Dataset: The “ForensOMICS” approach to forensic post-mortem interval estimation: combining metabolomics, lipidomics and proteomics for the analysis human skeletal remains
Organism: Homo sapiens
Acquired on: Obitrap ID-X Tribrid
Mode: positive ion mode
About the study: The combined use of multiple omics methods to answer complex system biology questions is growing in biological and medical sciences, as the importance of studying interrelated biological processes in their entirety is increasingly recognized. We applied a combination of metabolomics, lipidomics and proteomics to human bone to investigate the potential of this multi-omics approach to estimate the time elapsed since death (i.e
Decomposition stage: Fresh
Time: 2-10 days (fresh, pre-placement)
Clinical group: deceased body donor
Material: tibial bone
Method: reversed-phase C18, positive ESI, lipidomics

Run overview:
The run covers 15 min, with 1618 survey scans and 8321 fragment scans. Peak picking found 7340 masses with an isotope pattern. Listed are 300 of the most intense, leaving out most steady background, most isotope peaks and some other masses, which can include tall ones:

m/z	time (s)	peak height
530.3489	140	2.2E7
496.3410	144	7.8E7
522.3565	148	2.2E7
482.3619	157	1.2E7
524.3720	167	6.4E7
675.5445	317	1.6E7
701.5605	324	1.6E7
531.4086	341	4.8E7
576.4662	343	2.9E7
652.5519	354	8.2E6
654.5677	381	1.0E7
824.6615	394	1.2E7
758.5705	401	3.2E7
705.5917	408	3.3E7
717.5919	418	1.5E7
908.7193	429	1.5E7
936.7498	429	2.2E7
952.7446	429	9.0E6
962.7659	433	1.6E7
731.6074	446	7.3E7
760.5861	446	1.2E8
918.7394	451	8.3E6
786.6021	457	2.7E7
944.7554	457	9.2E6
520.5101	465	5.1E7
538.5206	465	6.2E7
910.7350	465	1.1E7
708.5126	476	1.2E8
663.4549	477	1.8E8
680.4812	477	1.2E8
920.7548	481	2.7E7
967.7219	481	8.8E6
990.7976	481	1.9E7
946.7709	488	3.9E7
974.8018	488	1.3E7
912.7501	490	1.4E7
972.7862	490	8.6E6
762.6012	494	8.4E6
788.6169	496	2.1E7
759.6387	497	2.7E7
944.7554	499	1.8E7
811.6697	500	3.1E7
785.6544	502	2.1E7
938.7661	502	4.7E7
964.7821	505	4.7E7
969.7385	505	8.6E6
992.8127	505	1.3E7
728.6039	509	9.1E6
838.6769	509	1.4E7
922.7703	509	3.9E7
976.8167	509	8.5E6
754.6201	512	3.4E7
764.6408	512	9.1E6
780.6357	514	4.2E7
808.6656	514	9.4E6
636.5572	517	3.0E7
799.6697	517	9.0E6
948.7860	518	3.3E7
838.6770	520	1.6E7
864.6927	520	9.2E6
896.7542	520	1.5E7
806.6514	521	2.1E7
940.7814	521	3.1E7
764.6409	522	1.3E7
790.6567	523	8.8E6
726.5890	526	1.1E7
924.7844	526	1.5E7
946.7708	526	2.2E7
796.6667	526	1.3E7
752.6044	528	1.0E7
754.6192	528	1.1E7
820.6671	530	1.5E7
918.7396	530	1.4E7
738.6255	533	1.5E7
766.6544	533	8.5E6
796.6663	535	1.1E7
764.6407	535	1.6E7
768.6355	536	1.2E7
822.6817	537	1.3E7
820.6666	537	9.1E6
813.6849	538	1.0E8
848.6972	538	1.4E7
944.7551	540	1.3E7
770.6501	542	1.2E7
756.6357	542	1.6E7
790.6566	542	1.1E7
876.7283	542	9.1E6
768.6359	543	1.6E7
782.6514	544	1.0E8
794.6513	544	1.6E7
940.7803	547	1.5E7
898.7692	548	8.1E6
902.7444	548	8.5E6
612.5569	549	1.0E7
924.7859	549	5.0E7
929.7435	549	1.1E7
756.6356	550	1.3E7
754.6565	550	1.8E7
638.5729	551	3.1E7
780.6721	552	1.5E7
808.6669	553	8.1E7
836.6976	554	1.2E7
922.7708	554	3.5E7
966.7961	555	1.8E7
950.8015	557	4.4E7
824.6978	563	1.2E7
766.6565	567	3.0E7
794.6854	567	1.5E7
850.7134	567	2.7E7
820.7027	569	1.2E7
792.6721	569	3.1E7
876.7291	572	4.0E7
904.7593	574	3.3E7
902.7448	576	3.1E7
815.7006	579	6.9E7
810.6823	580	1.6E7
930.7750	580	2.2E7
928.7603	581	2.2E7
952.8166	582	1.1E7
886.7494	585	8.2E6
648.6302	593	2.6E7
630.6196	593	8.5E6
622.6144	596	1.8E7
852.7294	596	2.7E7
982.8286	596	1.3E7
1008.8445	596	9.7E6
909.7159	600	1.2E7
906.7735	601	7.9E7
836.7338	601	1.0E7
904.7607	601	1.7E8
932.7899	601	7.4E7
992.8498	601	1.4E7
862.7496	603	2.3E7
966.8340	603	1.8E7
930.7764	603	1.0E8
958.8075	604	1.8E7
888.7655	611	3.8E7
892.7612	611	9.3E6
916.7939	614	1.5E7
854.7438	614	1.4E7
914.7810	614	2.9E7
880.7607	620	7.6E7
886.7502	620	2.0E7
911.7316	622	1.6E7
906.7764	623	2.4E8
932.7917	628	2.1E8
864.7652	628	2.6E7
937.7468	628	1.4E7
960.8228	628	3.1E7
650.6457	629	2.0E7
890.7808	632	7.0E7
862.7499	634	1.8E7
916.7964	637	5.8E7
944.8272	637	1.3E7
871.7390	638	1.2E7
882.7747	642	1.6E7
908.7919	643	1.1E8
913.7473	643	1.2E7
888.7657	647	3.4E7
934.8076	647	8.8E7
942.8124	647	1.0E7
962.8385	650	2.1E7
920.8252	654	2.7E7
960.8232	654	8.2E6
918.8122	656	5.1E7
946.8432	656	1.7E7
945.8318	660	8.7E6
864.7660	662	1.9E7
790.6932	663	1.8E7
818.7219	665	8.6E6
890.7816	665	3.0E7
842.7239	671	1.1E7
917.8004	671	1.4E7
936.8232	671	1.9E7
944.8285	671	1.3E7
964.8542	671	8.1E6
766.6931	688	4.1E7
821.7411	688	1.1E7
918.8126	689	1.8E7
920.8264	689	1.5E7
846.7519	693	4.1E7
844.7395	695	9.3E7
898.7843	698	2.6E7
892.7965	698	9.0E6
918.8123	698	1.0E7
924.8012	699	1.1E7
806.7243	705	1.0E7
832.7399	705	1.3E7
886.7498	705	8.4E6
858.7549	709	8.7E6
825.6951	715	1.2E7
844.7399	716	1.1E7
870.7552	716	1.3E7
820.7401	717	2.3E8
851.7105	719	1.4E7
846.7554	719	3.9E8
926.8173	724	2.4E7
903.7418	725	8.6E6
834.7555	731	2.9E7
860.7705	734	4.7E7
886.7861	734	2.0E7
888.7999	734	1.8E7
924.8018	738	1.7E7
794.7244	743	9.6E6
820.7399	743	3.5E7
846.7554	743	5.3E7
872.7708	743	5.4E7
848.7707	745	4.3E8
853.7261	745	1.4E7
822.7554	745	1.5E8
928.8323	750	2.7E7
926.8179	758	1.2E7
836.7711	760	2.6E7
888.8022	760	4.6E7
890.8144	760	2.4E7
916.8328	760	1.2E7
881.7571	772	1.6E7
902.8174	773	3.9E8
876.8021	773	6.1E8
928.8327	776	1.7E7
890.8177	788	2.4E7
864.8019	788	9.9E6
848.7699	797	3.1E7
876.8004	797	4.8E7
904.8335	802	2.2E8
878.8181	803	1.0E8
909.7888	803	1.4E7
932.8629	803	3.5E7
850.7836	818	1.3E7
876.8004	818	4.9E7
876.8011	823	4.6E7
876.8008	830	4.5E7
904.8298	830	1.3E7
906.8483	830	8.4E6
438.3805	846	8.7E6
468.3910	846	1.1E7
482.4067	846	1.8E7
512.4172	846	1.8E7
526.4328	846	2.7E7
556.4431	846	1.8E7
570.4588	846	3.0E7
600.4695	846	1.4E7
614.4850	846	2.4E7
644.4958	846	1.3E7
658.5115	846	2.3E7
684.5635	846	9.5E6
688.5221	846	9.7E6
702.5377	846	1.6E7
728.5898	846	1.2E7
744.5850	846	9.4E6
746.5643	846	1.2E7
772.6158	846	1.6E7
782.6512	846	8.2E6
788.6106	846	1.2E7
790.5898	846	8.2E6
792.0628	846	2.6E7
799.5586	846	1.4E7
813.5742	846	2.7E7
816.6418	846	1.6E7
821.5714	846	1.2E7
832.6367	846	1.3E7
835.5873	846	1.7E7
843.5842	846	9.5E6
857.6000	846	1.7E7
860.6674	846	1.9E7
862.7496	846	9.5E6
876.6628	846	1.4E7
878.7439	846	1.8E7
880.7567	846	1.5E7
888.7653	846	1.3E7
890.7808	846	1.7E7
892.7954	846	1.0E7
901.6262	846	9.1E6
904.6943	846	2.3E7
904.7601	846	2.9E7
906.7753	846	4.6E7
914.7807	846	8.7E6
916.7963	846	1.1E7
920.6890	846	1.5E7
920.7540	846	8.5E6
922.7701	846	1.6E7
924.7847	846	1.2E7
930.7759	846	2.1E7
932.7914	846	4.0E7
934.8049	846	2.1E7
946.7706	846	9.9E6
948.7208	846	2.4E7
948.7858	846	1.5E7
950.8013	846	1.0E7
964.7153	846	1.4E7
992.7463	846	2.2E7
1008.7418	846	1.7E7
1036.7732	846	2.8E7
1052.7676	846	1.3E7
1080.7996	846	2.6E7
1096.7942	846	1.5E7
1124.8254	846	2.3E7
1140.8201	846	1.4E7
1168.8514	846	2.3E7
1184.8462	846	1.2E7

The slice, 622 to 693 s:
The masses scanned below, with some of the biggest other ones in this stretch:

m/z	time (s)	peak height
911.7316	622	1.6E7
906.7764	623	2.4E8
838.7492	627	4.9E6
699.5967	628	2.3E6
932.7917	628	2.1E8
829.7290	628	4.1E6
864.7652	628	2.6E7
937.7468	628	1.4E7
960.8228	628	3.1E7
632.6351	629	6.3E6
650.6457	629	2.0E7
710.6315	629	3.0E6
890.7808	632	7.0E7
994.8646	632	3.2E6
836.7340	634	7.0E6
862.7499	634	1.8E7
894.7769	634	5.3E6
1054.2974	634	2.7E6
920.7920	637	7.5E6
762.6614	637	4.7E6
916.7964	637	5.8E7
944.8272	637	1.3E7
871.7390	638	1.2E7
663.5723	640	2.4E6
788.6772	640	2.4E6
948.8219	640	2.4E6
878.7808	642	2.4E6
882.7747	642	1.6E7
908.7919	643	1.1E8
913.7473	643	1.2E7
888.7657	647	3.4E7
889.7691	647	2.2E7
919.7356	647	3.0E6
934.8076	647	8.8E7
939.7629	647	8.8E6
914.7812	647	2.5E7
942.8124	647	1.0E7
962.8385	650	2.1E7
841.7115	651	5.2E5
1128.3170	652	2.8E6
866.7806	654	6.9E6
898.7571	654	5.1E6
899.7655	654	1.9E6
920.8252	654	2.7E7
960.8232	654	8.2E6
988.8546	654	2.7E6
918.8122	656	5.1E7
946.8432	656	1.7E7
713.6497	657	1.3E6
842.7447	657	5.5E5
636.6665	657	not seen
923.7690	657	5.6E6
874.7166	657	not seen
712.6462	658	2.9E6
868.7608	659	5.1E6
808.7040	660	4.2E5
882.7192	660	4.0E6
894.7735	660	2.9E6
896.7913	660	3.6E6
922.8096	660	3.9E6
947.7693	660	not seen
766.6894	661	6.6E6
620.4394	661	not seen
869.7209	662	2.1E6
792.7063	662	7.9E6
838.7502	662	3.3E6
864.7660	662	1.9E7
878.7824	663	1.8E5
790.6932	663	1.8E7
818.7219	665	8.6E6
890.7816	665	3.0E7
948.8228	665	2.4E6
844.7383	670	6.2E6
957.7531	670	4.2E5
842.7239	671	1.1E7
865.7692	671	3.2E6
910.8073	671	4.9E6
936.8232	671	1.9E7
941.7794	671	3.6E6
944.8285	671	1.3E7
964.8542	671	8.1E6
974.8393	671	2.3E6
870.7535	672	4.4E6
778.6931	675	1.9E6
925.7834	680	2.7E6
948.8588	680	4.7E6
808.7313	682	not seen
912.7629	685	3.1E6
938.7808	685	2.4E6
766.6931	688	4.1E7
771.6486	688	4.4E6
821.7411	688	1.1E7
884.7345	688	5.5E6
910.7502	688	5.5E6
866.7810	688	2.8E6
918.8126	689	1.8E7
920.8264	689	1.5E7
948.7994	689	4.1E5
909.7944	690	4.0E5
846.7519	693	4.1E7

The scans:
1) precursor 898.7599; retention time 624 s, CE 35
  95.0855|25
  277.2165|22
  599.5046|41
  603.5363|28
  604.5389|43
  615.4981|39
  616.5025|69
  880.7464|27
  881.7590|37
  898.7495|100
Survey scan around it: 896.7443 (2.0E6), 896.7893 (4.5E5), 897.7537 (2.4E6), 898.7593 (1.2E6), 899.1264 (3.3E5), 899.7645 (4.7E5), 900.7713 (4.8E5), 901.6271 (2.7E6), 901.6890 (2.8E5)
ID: Neutral losses: H2O to 880.7464. Low-mass fragments fit 95.0855 C7H11+. Formula: undetermined. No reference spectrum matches.

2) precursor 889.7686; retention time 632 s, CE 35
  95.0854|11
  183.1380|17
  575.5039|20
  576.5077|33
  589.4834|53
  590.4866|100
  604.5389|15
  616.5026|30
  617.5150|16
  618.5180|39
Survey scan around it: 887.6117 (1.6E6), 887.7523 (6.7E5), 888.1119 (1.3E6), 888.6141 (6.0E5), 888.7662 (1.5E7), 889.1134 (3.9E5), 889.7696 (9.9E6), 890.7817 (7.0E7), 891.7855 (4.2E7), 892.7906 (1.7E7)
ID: Composition C55H102NO7+; not identified further. What was isolated is the M+1 isotope of that ion.

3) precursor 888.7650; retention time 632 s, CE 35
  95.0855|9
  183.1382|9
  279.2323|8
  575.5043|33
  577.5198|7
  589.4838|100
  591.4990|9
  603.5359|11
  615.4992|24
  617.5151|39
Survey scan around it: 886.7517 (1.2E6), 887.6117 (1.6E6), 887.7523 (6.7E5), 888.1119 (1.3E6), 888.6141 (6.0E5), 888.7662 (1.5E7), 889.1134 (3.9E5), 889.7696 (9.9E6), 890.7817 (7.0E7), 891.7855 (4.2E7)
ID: C55H102NO7+; most likely C55H98O7 as [M+NH4]+. No structure assigned. Likely class: Glycerolipids.
Peak formulas, by exact mass: m/z 95.0855 C7H11+; m/z 183.1382 C11H19O2+; m/z 279.2323 C18H31O2+; m/z 575.5043 C37H67O4+; m/z 577.5198 C37H69O4+; m/z 589.4838 C37H65O5+; m/z 591.4990 C37H67O5+; m/z 603.5359 C39H71O4+; m/z 615.4992 C39H67O5+; m/z 617.5151 C39H69O5+

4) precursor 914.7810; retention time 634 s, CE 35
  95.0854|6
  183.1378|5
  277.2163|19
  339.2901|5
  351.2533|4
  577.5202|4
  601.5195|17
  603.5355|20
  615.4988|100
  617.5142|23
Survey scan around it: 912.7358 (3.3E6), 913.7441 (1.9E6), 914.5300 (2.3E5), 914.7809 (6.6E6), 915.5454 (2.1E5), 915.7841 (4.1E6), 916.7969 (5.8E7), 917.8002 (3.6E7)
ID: Ion formula probably C57H104NO7+.
Peak formulas, by exact mass: m/z 95.0854 C7H11+; m/z 183.1378 C11H19O2+; m/z 277.2163 C18H29O2+; m/z 339.2901 C21H39O3+; m/z 351.2533 C21H35O4+; m/z 577.5202 C37H69O4+; m/z 601.5195 C39H69O4+; m/z 603.5355 C39H71O4+; m/z 615.4988 C39H67O5+; m/z 617.5142 C39H69O5+

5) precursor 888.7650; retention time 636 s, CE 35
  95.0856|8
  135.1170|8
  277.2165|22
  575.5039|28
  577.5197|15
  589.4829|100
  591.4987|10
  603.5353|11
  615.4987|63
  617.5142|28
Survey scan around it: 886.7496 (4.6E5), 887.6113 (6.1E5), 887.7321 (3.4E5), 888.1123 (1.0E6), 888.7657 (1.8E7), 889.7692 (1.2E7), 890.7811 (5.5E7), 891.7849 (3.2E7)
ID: C55H102NO7+; most likely C55H98O7 as [M+NH4]+. No structure assigned. Likely class: Glycerolipids.
Peak formulas, by exact mass: m/z 95.0856 C7H11+; m/z 277.2165 C18H29O2+; m/z 575.5039 C37H67O4+; m/z 577.5197 C37H69O4+; m/z 589.4829 C37H65O5+; m/z 591.4987 C37H67O5+; m/z 603.5353 C39H71O4+; m/z 615.4987 C39H67O5+; m/z 617.5142 C39H69O5+

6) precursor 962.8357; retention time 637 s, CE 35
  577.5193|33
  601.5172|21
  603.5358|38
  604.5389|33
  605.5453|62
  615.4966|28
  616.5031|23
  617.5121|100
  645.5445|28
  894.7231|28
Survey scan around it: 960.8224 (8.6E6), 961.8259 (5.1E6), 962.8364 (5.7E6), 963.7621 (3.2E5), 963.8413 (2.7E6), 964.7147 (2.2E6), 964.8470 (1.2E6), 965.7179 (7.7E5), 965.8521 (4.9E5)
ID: Ion formula probably C59H112NO8+.
Peak formulas, by exact mass: m/z 577.5193 C37H69O4+; m/z 601.5172 C39H69O4+; m/z 603.5358 C39H71O4+; m/z 617.5121 C39H69O5+; m/z 645.5445 C41H73O5+

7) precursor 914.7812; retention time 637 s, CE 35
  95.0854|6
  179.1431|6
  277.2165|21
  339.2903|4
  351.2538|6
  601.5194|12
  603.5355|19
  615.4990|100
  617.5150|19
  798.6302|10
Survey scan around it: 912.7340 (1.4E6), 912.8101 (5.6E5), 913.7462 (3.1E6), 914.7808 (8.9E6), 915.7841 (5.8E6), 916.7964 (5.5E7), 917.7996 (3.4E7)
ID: Ion formula probably C57H104NO7+.
Peak formulas, by exact mass: m/z 95.0854 C7H11+; m/z 179.1431 C12H19O+; m/z 277.2165 C18H29O2+; m/z 339.2903 C21H39O3+; m/z 351.2538 C21H35O4+; m/z 601.5194 C39H69O4+; m/z 603.5355 C39H71O4+; m/z 615.4990 C39H67O5+; m/z 617.5150 C39H69O5+

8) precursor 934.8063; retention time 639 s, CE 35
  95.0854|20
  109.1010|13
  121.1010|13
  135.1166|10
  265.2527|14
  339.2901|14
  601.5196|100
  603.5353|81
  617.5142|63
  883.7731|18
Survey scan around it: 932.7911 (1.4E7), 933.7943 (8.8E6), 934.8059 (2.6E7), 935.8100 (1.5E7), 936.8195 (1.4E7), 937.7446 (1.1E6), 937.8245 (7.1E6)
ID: C57H108NO8+; most likely C57H104O8 as [M+NH4]+. No structure assigned. Likely class: Glycerolipids.
Peak formulas, by exact mass: m/z 95.0854 C7H11+; m/z 109.1010 C8H13+; m/z 265.2527 C18H33O+; m/z 339.2901 C21H39O3+; m/z 601.5196 C39H69O4+; m/z 603.5353 C39H71O4+; m/z 617.5142 C39H69O5+

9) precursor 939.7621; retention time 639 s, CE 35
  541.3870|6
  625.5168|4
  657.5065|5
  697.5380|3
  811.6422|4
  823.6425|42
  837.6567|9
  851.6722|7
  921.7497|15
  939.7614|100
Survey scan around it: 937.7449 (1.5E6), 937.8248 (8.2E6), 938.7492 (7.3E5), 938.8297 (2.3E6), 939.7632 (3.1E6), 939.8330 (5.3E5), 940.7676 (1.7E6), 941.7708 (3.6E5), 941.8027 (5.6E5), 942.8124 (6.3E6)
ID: C57H104NaO8+; most likely C57H104O8 as [M+Na]+. No structure assigned.
Peak formulas, by exact mass: m/z 541.3870 C32H54NaO5+; m/z 697.5380 C42H74NaO6+; m/z 811.6422 C49H88NaO7+; m/z 823.6425 C50H88NaO7+; m/z 837.6567 C51H90NaO7+; m/z 851.6722 C52H92NaO7+ loss of C5H12O; m/z 921.7497 C57H102NaO7+ loss of H2O; m/z 939.7614 C57H104NaO8+ precursor

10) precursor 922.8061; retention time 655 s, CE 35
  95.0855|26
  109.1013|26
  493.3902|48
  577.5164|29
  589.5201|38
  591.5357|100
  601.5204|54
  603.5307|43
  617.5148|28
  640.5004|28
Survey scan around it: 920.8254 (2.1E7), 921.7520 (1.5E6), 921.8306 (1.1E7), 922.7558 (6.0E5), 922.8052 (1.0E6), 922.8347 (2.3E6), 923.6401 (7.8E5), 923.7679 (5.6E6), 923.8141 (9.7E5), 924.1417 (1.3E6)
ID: Low-mass fragments fit 109.1013 C8H13+, 95.0855 C7H11+. Formula: undetermined. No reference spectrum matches. The spectrum may be mixed.

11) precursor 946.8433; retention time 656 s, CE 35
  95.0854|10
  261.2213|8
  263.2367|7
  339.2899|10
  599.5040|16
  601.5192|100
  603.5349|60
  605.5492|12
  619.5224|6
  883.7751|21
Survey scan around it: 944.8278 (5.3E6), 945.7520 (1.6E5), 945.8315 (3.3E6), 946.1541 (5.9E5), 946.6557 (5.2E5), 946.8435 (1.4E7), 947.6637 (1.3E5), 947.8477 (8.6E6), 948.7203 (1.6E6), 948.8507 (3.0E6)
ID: C59H112NO7+; most likely C59H108O7 as [M+NH4]+. No structure assigned. Likely class: Glycerolipids.
Peak formulas, by exact mass: m/z 95.0854 C7H11+; m/z 261.2213 C18H29O+; m/z 263.2367 C18H31O+; m/z 339.2899 C21H39O3+; m/z 601.5192 C39H69O4+; m/z 603.5349 C39H71O4+; m/z 605.5492 C39H73O4+; m/z 883.7751 C57H103O6+

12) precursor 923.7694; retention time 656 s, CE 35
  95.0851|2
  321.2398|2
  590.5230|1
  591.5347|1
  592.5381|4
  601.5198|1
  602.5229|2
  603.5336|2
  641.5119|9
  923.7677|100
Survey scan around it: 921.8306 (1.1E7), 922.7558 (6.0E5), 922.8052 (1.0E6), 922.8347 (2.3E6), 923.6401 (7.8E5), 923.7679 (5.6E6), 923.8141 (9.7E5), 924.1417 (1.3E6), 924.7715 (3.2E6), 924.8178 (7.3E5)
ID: Ion formula probably C57H104NaO7+.
Peak formulas, by exact mass: m/z 95.0851 C7H11+; m/z 321.2398 C18H34NaO3+; m/z 591.5347 C38H71O4+; m/z 601.5198 C39H69O4+; m/z 923.7677 C57H104NaO7+ precursor

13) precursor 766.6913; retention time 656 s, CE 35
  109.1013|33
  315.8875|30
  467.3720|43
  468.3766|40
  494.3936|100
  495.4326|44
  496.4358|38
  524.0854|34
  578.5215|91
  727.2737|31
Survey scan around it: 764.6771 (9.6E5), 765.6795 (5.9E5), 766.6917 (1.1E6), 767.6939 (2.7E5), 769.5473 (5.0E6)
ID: Ion formula probably C47H92NO6+. This scan alone may not settle the call.

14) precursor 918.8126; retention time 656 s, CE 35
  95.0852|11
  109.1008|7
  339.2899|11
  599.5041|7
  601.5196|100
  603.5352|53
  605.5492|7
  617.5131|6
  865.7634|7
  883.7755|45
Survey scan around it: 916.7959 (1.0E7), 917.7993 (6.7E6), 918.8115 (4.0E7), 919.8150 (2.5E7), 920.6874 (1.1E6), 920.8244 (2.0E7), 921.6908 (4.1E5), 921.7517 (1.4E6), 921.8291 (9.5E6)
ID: C57H108NO7+; most likely C57H104O7 as [M+NH4]+. No structure assigned. Likely class: Glycerolipids.
Peak formulas, by exact mass: m/z 95.0852 C7H11+; m/z 109.1008 C8H13+; m/z 339.2899 C21H39O3+; m/z 601.5196 C39H69O4+; m/z 603.5352 C39H71O4+; m/z 605.5492 C39H73O4+; m/z 617.5131 C39H69O5+; m/z 865.7634 C57H101O5+ loss of 2 H2O + NH3; m/z 883.7755 C57H103O6+ loss of H2O + NH3

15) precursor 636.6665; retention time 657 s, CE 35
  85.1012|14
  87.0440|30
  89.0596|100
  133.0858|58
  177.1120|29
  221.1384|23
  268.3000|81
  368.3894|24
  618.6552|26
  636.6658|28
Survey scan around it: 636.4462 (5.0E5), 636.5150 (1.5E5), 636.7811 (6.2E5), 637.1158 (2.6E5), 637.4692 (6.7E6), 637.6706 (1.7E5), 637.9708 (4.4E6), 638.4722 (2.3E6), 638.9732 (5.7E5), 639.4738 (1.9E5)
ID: Ion formula probably C42H86NO2+. This scan alone may not settle the call.
Peak formulas, by exact mass: m/z 85.1012 C6H13+; m/z 87.0440 C4H7O2+; m/z 268.3000 C18H38N+; m/z 368.3894 C24H50NO+; m/z 618.6552 C42H84NO+ loss of H2O; m/z 636.6658 C42H86NO2+ precursor
Possible structures for C42H85NO2 [M+H]+ (probability): N-[(2S,3R)-3-hydroxyoctadecan-2-yl]tetracosanamide, CCCCCCCCCCCCCCCCCCCCCCCC(=O)NC(C)C(O)CCCCCCCCCCCCCCC: 0.09; N-(1-hydroxyoctadecan-2-yl)tetracosanamide, CCCCCCCCCCCCCCCCCCCCCCCC(=O)NC(CO)CCCCCCCCCCCCCCCC: 0.08; other: 0.83

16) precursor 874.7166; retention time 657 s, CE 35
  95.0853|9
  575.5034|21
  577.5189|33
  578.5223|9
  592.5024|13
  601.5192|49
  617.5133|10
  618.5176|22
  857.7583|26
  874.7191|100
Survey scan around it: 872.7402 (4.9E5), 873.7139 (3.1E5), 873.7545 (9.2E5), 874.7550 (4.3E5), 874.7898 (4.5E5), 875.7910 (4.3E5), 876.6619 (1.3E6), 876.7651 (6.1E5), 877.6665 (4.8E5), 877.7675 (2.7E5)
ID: Low-mass fragments fit 95.0853 C7H11+. Formula: undetermined. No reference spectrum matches.

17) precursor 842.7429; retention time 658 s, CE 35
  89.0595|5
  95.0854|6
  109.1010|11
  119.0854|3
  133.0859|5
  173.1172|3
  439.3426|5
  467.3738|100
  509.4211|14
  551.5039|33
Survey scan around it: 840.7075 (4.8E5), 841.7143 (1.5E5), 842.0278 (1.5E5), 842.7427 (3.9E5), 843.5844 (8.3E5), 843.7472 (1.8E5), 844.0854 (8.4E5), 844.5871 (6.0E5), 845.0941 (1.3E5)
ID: Low-mass fragments fit 109.1010 C8H13+, 95.0854 C7H11+. Formula: undetermined. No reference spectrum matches.

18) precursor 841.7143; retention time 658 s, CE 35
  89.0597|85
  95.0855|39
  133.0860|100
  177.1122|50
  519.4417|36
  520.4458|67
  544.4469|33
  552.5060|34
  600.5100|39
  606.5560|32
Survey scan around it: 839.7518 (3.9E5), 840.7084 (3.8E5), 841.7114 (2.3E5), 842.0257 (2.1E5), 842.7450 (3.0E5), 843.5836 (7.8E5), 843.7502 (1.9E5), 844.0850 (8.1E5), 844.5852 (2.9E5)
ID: Ion formula probably C53H94NO6+.

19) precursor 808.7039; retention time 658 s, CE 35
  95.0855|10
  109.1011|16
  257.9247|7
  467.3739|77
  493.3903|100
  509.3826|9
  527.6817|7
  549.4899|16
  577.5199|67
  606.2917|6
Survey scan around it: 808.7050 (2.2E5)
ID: Ion formula probably C49H94NO7+.
Peak formulas, by exact mass: m/z 95.0855 C7H11+; m/z 109.1011 C8H13+; m/z 467.3739 C28H51O5+; m/z 493.3903 C30H53O5+; m/z 509.3826 C30H53O6+; m/z 549.4899 C35H65O4+; m/z 577.5199 C37H69O4+

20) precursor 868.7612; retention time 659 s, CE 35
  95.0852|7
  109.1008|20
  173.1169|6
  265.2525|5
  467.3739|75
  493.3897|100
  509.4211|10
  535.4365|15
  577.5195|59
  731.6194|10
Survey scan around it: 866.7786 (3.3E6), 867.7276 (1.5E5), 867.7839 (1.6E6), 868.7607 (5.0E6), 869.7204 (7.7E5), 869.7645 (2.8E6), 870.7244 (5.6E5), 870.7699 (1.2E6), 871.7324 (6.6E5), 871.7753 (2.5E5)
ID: Ion formula probably C52H102NO8+. This ion alone may not settle the call.
Peak formulas, by exact mass: m/z 95.0852 C7H11+; m/z 109.1008 C8H13+; m/z 173.1169 C9H17O3+; m/z 265.2525 C18H33O+; m/z 467.3739 C28H51O5+; m/z 509.4211 C31H57O5+; m/z 577.5195 C37H69O4+

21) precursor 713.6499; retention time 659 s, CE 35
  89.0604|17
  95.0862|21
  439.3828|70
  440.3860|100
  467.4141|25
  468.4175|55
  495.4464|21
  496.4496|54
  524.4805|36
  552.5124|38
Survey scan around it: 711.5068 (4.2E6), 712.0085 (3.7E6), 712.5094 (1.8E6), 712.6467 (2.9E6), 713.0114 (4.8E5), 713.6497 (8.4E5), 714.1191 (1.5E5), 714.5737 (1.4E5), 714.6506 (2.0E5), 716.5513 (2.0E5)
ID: Ion formula probably C43H86NO6+.

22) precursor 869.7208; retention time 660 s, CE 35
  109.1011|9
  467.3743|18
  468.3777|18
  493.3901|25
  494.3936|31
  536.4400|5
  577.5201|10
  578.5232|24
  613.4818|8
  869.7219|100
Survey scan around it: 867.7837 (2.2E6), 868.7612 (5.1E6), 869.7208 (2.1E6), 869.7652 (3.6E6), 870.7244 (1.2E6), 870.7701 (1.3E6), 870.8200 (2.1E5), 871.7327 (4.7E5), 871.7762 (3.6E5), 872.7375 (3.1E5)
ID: Ion formula probably C53H98NaO7+. The spectrum may be mixed.
Peak formulas, by exact mass: m/z 109.1011 C8H13+; m/z 467.3743 C28H51O5+; m/z 493.3901 C30H53O5+; m/z 577.5201 C37H69O4+; m/z 613.4818 C37H66NaO5+; m/z 869.7219 C53H98NaO7+ precursor

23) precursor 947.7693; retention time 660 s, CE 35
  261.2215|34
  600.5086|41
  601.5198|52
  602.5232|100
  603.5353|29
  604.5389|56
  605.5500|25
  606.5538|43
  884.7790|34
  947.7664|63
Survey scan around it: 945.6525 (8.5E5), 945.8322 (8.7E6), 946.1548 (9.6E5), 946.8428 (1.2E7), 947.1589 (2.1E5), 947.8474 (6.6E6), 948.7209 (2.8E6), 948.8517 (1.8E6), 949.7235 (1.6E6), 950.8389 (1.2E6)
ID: Ion formula probably C59H104NaO7+.
Peak formulas, by exact mass: m/z 261.2215 C18H29O+; m/z 601.5198 C39H69O4+; m/z 603.5353 C39H71O4+; m/z 947.7664 C59H104NaO7+ precursor

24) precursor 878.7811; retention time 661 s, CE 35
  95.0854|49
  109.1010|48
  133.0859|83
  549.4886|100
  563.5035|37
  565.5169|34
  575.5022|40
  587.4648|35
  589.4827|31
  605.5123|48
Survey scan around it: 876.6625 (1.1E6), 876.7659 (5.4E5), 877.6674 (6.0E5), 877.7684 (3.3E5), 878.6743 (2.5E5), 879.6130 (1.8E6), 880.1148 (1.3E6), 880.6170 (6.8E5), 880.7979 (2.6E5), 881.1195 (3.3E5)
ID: Ion formula probably C54H104NO7+.
Peak formulas, by exact mass: m/z 95.0854 C7H11+; m/z 109.1010 C8H13+; m/z 549.4886 C35H65O4+; m/z 563.5035 C36H67O4+; m/z 565.5169 C36H69O4+; m/z 575.5022 C37H67O4+; m/z 605.5123 C38H69O5+

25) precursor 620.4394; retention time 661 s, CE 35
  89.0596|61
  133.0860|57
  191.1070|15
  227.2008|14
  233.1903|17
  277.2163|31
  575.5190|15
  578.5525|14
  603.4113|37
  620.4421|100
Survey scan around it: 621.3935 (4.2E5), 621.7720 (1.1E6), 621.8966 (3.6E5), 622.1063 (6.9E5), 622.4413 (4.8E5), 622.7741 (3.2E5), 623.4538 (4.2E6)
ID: Neutral losses: NH3 to 603.4113. Low-mass fragments fit 89.0596 C4H9O2+. Candidate ion formulas, none certain: C32H62NO10+ 0.45. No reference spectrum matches.

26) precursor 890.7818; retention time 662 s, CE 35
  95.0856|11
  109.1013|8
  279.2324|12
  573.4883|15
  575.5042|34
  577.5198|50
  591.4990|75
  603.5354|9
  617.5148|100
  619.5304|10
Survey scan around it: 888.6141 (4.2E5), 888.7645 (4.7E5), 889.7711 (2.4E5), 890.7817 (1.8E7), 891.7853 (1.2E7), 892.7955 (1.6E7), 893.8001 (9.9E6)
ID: [M+NH4]+ of C55H100O7. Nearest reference: TG 52:3;O; the fit is partial. (triacylglycerol).
Peak formulas, by exact mass: m/z 575.5042 C37H67O4+; m/z 591.4990 C37H67O5+; m/z 603.5354 C39H71O4+; m/z 617.5148 C39H69O5+; m/z 619.5304 C39H71O5+

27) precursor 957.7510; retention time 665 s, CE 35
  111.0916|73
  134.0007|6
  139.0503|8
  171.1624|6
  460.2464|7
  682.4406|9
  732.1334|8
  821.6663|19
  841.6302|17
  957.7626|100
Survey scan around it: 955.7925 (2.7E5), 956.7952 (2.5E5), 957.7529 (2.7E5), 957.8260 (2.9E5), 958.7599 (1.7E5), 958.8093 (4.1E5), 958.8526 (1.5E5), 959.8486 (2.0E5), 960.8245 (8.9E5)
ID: Ion formula probably C57H106KO8+. This ion alone may not settle the call. The spectrum may be mixed.

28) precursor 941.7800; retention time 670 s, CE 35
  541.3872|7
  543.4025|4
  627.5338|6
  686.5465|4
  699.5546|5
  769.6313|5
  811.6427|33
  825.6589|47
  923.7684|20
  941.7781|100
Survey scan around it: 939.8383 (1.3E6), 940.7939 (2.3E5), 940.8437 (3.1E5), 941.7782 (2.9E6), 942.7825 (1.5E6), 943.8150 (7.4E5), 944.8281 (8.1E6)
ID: Ion formula probably C57H106NaO8+.
Peak formulas, by exact mass: m/z 541.3872 C32H54NaO5+; m/z 543.4025 C32H56NaO5+; m/z 699.5546 C42H76NaO6+; m/z 769.6313 C47H86NaO6+; m/z 811.6427 C49H88NaO7+; m/z 825.6589 C50H90NaO7+; m/z 923.7684 C57H104NaO7+ loss of H2O; m/z 941.7781 C57H106NaO8+ precursor

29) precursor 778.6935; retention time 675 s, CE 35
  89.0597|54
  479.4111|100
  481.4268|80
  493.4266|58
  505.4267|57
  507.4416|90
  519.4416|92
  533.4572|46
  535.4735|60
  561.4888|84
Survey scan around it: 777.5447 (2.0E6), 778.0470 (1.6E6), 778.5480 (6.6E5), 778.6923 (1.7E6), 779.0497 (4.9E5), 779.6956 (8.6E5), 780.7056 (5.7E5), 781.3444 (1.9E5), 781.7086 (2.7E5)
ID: Ion formula probably C48H92NO6+.
Peak formulas, by exact mass: m/z 479.4111 C30H55O4+; m/z 481.4268 C30H57O4+; m/z 493.4266 C31H57O4+; m/z 505.4267 C32H57O4+; m/z 507.4416 C32H59O4+; m/z 519.4416 C33H59O4+; m/z 533.4572 C34H61O4+; m/z 535.4735 C34H63O4+; m/z 561.4888 C36H65O4+

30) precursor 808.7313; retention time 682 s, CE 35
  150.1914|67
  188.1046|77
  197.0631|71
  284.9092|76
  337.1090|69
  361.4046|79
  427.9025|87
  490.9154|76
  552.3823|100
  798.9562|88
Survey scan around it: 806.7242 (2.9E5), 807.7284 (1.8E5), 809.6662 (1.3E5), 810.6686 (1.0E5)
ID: Ion formula probably C50H96NO6+. What was isolated is the M+2 isotope of that ion.

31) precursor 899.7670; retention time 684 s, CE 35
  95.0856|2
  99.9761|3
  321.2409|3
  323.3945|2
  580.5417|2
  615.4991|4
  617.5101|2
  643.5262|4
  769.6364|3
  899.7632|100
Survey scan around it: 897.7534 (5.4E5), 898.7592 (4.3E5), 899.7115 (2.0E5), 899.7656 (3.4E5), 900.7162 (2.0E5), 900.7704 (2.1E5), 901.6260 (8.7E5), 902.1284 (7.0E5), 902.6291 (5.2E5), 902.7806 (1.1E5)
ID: Low-mass fragments fit 95.0856 C7H11+. Formula: undetermined. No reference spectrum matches.

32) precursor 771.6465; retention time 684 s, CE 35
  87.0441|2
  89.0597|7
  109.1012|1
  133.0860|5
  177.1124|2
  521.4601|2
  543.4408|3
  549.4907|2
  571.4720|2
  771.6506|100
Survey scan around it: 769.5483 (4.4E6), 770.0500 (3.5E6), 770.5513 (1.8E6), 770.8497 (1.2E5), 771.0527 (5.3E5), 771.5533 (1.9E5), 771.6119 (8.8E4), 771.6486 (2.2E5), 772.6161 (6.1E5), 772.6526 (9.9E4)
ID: C47H88NaO6+; most likely C47H88O6 as [M+Na]+. No structure assigned. Likely class: Glycerolipids. This scan alone may not settle the call. The spectrum may be mixed.
Peak formulas, by exact mass: m/z 87.0441 C4H7O2+; m/z 109.1012 C8H13+; m/z 771.6506 C47H88NaO6+ precursor

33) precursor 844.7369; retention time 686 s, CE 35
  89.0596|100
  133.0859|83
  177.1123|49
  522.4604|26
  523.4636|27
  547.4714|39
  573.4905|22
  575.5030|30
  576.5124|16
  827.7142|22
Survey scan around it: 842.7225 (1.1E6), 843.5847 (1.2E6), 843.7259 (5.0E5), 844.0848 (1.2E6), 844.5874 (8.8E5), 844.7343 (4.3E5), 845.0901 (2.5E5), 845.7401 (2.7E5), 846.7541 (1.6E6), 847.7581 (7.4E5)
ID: C53H98NO6+; most likely C53H94O6 as [M+NH4]+. No structure assigned. Likely class: Glycerolipids. This scan alone may not settle the call. The spectrum may be mixed.
Peak formulas, by exact mass: m/z 547.4714 C35H63O4+; m/z 575.5030 C37H67O4+; m/z 576.5124 C37H68O4+•; m/z 827.7142 C53H95O6+ loss of NH3

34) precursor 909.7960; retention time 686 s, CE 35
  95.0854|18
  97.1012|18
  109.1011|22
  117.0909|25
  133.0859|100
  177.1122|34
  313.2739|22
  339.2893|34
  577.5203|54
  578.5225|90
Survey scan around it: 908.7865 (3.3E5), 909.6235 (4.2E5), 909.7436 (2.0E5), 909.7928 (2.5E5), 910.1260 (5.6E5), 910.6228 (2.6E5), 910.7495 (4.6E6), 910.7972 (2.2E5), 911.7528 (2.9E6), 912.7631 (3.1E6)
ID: Ion formula probably C59H105O6+. The spectrum may be mixed.
Peak formulas, by exact mass: m/z 95.0854 C7H11+; m/z 97.1012 C7H13+; m/z 109.1011 C8H13+; m/z 117.0909 C6H13O2+; m/z 313.2739 C19H37O3+; m/z 339.2893 C21H39O3+; m/z 577.5203 C37H69O4+

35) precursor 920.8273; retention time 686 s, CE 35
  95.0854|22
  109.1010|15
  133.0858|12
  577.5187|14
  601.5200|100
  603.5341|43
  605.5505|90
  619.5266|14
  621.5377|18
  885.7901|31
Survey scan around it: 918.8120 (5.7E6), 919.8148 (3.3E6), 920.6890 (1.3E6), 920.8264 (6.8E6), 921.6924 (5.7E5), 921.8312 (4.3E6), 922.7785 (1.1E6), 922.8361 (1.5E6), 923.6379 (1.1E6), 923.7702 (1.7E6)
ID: Composition C57H110NO7+; not identified further. Likely class: Glycerolipids.
Peak formulas, by exact mass: m/z 95.0854 C7H11+; m/z 109.1010 C8H13+; m/z 577.5187 C37H69O4+; m/z 603.5341 C39H71O4+; m/z 605.5505 C39H73O4+; m/z 885.7901 C57H105O6+ loss of H2O + NH3

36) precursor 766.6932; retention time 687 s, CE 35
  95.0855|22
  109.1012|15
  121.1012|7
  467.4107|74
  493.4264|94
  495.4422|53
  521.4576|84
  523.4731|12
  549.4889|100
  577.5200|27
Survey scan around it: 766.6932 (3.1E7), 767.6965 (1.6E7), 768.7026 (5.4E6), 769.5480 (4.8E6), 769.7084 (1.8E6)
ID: Elutes with scan 32, and the two masses fit one molecule, C47H88O6, as [M+Na]+ there and [M+NH4]+ here. triacylglycerol; TG 44:1; C47H88O6; [M+NH4]+.
Peak formulas, by exact mass: m/z 95.0855 C7H11+; m/z 109.1012 C8H13+; m/z 467.4107 C29H55O4+; m/z 493.4264 C31H57O4+; m/z 495.4422 C31H59O4+; m/z 521.4576 C33H61O4+; m/z 523.4731 C33H63O4+; m/z 549.4889 C35H65O4+; m/z 577.5200 C37H69O4+

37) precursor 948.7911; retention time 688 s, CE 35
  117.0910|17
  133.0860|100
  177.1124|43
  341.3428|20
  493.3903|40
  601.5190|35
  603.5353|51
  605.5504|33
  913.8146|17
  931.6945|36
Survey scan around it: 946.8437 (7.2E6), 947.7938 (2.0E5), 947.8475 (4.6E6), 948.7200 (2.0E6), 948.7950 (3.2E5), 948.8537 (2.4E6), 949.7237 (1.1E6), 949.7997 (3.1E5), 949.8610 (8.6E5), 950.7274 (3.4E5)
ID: Ion formula probably C61H104NO6+. The spectrum may be mixed.

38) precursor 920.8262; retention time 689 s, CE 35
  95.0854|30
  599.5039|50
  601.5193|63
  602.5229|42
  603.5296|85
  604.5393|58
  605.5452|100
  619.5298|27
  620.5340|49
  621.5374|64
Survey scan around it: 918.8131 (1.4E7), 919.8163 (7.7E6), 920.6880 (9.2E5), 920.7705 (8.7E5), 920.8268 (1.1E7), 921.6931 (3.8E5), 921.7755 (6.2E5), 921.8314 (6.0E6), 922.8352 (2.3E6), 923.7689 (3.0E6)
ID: Composition C57H110NO7+; not identified further. This scan alone may not settle the call.

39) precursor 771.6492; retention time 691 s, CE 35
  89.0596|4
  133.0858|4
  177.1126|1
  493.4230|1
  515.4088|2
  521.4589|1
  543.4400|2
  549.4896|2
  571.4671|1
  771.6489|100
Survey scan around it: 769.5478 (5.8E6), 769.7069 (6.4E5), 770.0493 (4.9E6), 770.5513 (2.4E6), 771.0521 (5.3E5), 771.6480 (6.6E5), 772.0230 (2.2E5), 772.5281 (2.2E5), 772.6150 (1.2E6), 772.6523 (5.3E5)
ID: Comes out with scan 36, and together they fit one molecule, C47H88O6, as [M+NH4]+ there and [M+Na]+ here. That would make the ion C47H88NaO6+.
Peak formulas, by exact mass: m/z 515.4088 C31H56NaO4+; m/z 543.4400 C33H60NaO4+; m/z 549.4896 C35H65O4+; m/z 571.4671 C35H64NaO4+; m/z 771.6489 C47H88NaO6+ precursor

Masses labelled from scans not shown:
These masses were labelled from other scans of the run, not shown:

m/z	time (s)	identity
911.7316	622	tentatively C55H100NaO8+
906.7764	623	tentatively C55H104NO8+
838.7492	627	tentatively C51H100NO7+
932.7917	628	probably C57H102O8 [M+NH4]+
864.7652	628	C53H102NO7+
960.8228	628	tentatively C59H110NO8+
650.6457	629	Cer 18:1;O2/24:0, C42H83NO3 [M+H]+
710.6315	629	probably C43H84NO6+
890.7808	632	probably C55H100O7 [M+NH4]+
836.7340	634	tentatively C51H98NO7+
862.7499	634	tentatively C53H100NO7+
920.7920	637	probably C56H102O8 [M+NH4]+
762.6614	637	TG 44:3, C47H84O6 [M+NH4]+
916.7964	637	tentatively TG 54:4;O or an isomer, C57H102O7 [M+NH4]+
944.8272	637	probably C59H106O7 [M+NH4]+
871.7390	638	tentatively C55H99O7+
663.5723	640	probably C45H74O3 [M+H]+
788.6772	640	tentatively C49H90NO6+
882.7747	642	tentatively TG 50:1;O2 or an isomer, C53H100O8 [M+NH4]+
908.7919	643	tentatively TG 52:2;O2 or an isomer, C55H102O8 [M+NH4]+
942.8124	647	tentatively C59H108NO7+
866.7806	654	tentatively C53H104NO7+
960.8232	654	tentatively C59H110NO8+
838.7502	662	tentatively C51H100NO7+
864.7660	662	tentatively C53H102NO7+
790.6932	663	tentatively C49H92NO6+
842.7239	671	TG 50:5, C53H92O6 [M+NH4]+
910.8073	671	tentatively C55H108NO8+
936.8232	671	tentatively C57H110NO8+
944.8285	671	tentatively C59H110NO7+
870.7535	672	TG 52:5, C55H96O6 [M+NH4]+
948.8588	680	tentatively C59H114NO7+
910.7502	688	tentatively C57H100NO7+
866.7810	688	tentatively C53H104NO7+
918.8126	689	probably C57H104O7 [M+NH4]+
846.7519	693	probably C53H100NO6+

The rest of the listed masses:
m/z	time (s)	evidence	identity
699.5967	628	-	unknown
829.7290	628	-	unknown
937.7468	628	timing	probably [M+Na]+ of the molecule that gives 932.7917 (C57H102O8)
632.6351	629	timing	probably [M+H-H2O]+ of the molecule that gives 650.6457 (Cer 18:1;O2/24:0)
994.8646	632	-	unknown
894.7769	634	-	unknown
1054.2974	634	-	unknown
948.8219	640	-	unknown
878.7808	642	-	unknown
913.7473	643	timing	probably [M+Na]+ of the molecule that gives 908.7919 (tentatively TG 52:2;O2 or an isomer)
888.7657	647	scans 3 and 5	probably C55H98O7 [M+NH4]+
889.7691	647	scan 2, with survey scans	probably an isotope peak of 888.7657
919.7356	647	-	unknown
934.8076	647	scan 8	probably C57H104O8 [M+NH4]+
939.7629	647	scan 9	probably C57H104O8 [M+Na]+
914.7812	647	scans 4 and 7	tentatively C57H104NO7+
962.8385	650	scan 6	tentatively C59H112NO8+
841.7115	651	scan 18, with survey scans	probably an isotope peak of 840.7086
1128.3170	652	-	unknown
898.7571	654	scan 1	unknown
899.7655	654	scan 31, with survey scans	probably an isotope peak of 898.7571
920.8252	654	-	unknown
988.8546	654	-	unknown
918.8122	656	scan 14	probably C57H104O7 [M+NH4]+
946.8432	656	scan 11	probably C59H108O7 [M+NH4]+
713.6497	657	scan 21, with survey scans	probably an isotope peak of 712.6462
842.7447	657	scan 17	unknown
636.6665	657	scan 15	tentatively C42H86NO2+ (not in the survey scan, so doubtful)
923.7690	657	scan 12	tentatively C57H104NaO7+
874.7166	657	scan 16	unknown
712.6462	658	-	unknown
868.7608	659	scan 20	tentatively C52H102NO8+
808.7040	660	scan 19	tentatively C49H94NO7+
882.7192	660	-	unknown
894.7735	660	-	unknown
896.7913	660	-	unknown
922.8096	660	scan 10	unknown
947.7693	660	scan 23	tentatively C59H104NaO7+ (not in the survey scan, so doubtful)
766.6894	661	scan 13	tentatively C47H92NO6+
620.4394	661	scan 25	unknown
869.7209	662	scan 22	tentatively C53H98NaO7+ (the spectrum may be mixed)
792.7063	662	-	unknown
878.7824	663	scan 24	tentatively C54H104NO7+
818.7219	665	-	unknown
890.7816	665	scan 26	tentatively TG 52:3;O or an isomer, C55H100O7 [M+NH4]+
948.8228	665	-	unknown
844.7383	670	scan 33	probably C53H94O6 [M+NH4]+ (the spectrum may be mixed)
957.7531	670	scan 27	tentatively C57H106KO8+ (the spectrum may be mixed)
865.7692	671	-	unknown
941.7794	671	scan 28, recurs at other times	tentatively C57H106NaO8+ (perhaps background, or a peak's tail)
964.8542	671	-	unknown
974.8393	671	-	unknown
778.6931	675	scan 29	tentatively C48H92NO6+
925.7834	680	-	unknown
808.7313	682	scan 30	perhaps an isotope peak of C50H96NO6+ (not in the survey scan, so doubtful)
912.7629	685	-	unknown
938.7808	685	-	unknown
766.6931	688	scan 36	TG 44:1, C47H88O6 [M+NH4]+
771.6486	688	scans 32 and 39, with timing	probably [M+Na]+ of the molecule that gives 766.6931 (TG 44:1)
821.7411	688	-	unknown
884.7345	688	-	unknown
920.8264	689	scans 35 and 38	C57H110NO7+
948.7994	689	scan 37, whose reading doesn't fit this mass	unknown
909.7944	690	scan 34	tentatively C59H105O6+ (the spectrum may be mixed)

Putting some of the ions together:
- At 628 s, 2 masses probably come from one molecule, C57H102O8: 932.7917 [M+NH4]+ and 937.7468 [M+Na]+.
- At 629 s, 2 masses probably come from one molecule, Cer 18:1;O2/24:0 (C42H83NO3): 650.6457 [M+H]+ and 632.6351 [M+H-H2O]+.
- At 643 s, 2 masses probably come from one molecule, tentatively TG 52:2;O2 or an isomer (C55H102O8): 908.7919 [M+NH4]+ and 913.7473 [M+Na]+.
- At 688 s, 2 masses probably come from one molecule, TG 44:1 (C47H88O6): 766.6931 [M+NH4]+ and 771.6486 [M+Na]+.